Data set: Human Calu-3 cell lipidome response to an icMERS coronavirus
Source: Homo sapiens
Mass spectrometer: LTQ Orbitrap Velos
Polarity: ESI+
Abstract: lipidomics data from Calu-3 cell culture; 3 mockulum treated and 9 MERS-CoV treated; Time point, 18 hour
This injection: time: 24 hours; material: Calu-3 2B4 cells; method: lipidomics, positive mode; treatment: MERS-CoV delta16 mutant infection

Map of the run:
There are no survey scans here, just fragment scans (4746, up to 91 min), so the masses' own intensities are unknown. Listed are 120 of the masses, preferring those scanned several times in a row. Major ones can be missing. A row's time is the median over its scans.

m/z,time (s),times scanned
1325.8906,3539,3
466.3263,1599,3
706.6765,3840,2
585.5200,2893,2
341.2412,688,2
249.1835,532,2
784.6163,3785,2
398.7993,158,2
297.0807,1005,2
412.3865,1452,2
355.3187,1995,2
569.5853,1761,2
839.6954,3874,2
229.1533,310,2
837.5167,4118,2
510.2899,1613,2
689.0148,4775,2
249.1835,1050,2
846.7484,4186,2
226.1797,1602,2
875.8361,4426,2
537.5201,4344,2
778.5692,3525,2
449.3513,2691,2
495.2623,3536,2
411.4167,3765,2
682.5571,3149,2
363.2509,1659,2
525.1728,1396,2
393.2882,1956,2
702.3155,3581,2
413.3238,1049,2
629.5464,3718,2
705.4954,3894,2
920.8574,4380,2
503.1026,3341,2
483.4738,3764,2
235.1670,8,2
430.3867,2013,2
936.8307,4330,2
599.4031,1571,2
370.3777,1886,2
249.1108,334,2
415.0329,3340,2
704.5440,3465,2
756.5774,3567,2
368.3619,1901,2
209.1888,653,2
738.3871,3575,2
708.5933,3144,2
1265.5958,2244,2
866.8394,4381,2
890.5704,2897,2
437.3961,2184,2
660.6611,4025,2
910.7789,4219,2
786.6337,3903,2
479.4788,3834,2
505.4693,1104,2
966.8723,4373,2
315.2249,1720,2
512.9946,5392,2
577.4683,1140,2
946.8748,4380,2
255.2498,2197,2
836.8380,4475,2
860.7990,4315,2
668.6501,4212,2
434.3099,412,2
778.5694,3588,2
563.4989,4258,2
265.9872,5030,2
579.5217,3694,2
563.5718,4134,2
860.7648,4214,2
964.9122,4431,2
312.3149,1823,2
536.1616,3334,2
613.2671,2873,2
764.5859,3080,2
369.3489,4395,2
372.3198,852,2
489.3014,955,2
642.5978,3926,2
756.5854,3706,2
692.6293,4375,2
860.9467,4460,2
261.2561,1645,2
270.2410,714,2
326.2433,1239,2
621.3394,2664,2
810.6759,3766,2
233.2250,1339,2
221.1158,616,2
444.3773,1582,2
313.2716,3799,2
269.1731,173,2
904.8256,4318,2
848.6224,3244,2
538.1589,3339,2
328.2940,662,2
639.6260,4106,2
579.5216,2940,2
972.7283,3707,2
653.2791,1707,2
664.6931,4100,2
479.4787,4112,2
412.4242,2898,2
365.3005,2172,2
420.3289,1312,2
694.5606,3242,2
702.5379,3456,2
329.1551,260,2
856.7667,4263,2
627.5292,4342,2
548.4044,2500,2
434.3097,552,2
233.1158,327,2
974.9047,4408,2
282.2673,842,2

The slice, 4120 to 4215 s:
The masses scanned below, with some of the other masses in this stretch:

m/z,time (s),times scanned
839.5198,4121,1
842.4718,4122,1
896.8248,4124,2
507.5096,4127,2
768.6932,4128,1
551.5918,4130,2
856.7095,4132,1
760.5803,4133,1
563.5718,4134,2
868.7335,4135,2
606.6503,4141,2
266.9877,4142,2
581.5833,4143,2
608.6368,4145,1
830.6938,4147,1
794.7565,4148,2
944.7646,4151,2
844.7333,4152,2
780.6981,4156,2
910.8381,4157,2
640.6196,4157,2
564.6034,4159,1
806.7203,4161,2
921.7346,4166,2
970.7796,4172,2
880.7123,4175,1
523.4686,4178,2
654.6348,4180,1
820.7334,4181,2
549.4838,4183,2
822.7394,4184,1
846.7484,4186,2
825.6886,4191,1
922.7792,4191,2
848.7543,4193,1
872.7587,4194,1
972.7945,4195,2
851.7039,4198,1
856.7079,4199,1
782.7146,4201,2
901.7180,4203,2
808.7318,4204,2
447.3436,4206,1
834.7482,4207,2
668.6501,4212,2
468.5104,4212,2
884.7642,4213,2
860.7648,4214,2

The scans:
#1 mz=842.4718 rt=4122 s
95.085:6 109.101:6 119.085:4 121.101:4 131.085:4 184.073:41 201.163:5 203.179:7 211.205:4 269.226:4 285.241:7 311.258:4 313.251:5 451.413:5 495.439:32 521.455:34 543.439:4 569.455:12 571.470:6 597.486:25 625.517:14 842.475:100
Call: Low-mass fragments fit 131.085 C10H11+, 121.101 C9H13+, 119.085 C9H11+, 109.101 C8H13+, 95.085 C7H11+.

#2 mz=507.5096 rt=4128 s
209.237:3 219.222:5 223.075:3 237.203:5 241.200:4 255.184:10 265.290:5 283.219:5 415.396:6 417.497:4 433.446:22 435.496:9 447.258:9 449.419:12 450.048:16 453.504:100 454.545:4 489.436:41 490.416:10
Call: Ion formula probably C34H67O2+.

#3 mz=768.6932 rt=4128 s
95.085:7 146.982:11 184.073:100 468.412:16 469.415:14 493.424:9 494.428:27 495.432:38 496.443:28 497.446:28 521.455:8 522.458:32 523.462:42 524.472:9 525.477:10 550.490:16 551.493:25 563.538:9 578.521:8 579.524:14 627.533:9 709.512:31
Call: Low-mass fragments fit 95.085 C7H11+.

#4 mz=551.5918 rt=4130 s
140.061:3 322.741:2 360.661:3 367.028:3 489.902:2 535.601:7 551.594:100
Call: Likely inorganic or metal-containing ion.

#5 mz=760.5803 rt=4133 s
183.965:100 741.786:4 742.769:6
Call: Ion formula probably C42H83NO8P+. This scan alone may not settle the call.

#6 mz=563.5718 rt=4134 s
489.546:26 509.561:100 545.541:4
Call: Likely inorganic or metal-containing ion. This scan alone may not settle the call.

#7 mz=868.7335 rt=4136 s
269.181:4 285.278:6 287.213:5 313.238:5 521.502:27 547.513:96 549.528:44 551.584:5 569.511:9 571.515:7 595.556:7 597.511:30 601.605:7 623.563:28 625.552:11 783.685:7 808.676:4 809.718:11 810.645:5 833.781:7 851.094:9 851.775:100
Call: Ion formula probably C55H98NO6+.

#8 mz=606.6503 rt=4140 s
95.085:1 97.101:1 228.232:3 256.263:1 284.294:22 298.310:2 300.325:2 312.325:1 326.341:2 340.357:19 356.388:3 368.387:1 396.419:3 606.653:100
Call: Ion formula probably C41H84NO+.
Chance of each structure for C41H83NO [M+H]+:
- CCCCCCCCCCCCCCCCCCCCCC(=O)NCCCCCCCCCCCCCCCCCCC (in silico): 7%
- CCCCCCCCCCCCCCCCCCCCCCCNC(=O)CCCCCCCCCCCCCCCCC (in silico): 5%
- not listed: 88%
Annotated peaks:
- m/z 606.653 C41H84NO+ (precursor)
- m/z 396.419 C26H54NO+
- m/z 368.387 C24H50NO+
- m/z 356.388 C23H50NO+
- m/z 340.357 C22H46NO+
- m/z 326.341 C21H44NO+
- m/z 312.325 C20H42NO+
- m/z 300.325 C19H42NO+
- m/z 298.310 C19H40NO+
- m/z 284.294 C18H38NO+
- m/z 256.263 C16H34NO+
- m/z 228.232 C14H30NO+

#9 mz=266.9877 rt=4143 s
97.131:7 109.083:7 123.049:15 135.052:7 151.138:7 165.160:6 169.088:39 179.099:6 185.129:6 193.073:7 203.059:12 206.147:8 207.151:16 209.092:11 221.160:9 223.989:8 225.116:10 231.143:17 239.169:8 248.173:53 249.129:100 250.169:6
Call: Likely inorganic or metal-containing ion. This scan alone may not settle the call.

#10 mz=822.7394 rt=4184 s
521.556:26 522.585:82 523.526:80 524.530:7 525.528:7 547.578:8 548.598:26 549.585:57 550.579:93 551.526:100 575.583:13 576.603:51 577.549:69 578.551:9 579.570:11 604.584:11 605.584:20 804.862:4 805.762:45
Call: Ion formula probably C51H98NO6+. What was isolated is the M+2 isotope of that ion.

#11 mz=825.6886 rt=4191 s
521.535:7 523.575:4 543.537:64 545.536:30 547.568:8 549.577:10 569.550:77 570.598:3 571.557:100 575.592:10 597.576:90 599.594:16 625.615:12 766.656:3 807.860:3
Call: Ion formula probably C51H94NaO6+. This scan alone may not settle the call.

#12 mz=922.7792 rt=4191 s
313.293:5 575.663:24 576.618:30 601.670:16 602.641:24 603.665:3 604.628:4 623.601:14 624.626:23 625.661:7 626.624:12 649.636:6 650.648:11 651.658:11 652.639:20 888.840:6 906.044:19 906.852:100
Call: Ion formula probably C59H104NO6+.

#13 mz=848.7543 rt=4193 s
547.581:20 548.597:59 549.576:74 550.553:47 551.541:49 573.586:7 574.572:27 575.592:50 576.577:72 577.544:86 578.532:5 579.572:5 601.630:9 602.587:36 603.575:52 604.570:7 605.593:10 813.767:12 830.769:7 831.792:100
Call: Ion formula probably C53H100NO6+. What was isolated is the M+2 isotope of that ion.

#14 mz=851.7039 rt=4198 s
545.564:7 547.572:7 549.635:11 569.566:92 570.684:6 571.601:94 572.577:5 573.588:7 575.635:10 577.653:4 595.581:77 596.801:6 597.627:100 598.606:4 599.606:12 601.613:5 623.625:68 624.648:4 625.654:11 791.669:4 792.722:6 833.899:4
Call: C53H96NaO6+; most likely C53H96O6 as [M+Na]+. No structure assigned. This scan alone may not settle the call.
Annotated peaks:
- m/z 595.581 C42H75O+
- m/z 569.566 C40H73O+

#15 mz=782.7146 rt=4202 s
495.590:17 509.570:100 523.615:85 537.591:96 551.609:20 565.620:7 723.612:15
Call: Ion formula probably C48H96NO6+. This scan alone may not settle the call.

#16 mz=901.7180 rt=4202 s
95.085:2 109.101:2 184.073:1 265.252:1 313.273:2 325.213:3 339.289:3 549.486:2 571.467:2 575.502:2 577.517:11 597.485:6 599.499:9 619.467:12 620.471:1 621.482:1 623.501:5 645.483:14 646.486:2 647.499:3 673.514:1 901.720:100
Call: Ion formula probably C57H98NaO6+.
Annotated peaks:
- m/z 901.720 C57H98NaO6+ (precursor)
- m/z 673.514 C43H70NaO4+
- m/z 645.483 C41H66NaO4+
- m/z 621.482 C39H66NaO4+
- m/z 619.467 C39H64NaO4+
- m/z 575.502 C37H67O4+
- m/z 571.467 C35H64NaO4+
- m/z 339.289 C21H39O3+
- m/z 325.213 C20H30NaO2+
- m/z 313.273 C19H37O3+
- m/z 265.252 C18H33O+
- m/z 109.101 C8H13+
- m/z 95.085 C7H11+

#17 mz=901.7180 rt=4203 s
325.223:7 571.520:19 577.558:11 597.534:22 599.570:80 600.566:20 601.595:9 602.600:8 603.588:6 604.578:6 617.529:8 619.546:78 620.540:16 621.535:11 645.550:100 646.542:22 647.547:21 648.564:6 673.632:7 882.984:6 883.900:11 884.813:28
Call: Ion formula probably C57H98NaO6+. This scan alone may not settle the call.

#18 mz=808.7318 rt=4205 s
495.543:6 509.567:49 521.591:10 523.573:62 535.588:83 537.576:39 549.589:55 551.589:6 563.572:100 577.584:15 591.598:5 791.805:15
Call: Ion formula probably C50H98NO6+. This scan alone may not settle the call.

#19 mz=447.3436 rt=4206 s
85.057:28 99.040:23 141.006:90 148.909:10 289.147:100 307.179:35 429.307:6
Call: Ion formula probably C28H47O4+. This scan alone may not settle the call. Some main peaks are unassigned, so the spectrum may be mixed.

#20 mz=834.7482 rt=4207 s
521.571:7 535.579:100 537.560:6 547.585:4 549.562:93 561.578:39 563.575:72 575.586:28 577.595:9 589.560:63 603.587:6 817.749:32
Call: Composition C52H100NO6+; not identified further. This scan alone may not settle the call.

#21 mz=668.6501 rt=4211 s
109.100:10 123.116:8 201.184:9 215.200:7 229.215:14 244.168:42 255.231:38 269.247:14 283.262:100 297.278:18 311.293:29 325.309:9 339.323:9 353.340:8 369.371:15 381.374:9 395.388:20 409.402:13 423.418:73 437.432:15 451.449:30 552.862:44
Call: C42H86NO4+; most likely C42H82O4 as [M+NH4]+. No structure assigned.
Annotated peaks:
- m/z 451.449 C30H59O2+
- m/z 423.418 C28H55O2+
- m/z 409.402 C27H53O2+
- m/z 395.388 C26H51O2+
- m/z 369.371 C24H49O2+
- m/z 353.340 C23H45O2+
- m/z 325.309 C21H41O2+
- m/z 311.293 C20H39O2+
- m/z 297.278 C19H37O2+
- m/z 283.262 C18H35O2+
- m/z 269.247 C17H33O2+
- m/z 255.231 C16H31O2+
- m/z 229.215 C14H29O2+
- m/z 215.200 C13H27O2+
- m/z 201.184 C12H25O2+
- m/z 123.116 C9H15+
- m/z 109.100 C8H13+

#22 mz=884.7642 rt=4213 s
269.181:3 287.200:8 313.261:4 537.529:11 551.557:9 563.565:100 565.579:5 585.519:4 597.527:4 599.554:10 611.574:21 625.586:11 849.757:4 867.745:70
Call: Ion formula probably C56H102NO6+. This scan alone may not settle the call.

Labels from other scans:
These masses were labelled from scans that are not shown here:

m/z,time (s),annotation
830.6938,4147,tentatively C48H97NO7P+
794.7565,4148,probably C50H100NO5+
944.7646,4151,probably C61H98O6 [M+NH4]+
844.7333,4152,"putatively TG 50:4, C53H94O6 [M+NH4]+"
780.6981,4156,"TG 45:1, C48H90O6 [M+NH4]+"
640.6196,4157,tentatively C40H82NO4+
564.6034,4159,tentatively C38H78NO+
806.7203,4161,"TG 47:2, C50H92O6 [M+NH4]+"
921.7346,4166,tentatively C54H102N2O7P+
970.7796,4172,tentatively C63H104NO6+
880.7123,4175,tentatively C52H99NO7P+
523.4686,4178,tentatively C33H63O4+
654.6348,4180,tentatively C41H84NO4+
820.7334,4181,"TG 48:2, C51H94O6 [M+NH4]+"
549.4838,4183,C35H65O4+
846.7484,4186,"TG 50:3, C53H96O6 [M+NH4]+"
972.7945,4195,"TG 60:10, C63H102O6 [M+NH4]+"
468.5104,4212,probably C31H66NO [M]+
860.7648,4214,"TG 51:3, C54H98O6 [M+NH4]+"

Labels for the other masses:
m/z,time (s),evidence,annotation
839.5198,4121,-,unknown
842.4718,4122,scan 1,unknown
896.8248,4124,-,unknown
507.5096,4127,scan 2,tentatively C34H67O2+
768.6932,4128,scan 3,unknown
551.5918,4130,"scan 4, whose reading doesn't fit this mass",unknown
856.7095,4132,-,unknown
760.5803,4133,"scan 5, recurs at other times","tentatively C42H83NO8P+ (perhaps background, or a peak's tail)"
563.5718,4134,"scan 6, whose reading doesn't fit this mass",unknown
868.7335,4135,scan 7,tentatively C55H98NO6+
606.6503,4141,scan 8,tentatively C41H84NO+
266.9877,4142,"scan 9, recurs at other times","probably an inorganic or metal-containing ion (perhaps background, or a peak's tail)"
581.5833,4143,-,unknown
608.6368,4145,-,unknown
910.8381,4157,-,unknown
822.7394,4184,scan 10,perhaps an isotope peak of C51H98NO6+
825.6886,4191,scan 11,tentatively C51H94NaO6+
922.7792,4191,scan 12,tentatively C59H104NO6+
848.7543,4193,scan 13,perhaps an isotope peak of C53H100NO6+
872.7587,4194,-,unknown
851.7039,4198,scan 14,probably C53H96O6 [M+Na]+
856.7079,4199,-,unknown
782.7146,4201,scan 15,tentatively C48H96NO6+
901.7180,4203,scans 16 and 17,tentatively C57H98NaO6+
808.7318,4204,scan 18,tentatively C50H98NO6+
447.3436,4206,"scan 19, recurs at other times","tentatively C28H47O4+ (the spectrum may be mixed) (perhaps background, or a peak's tail)"
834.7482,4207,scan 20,probably C52H100NO6+
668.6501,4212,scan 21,probably C42H82O4 [M+NH4]+
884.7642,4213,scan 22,tentatively C56H102NO6+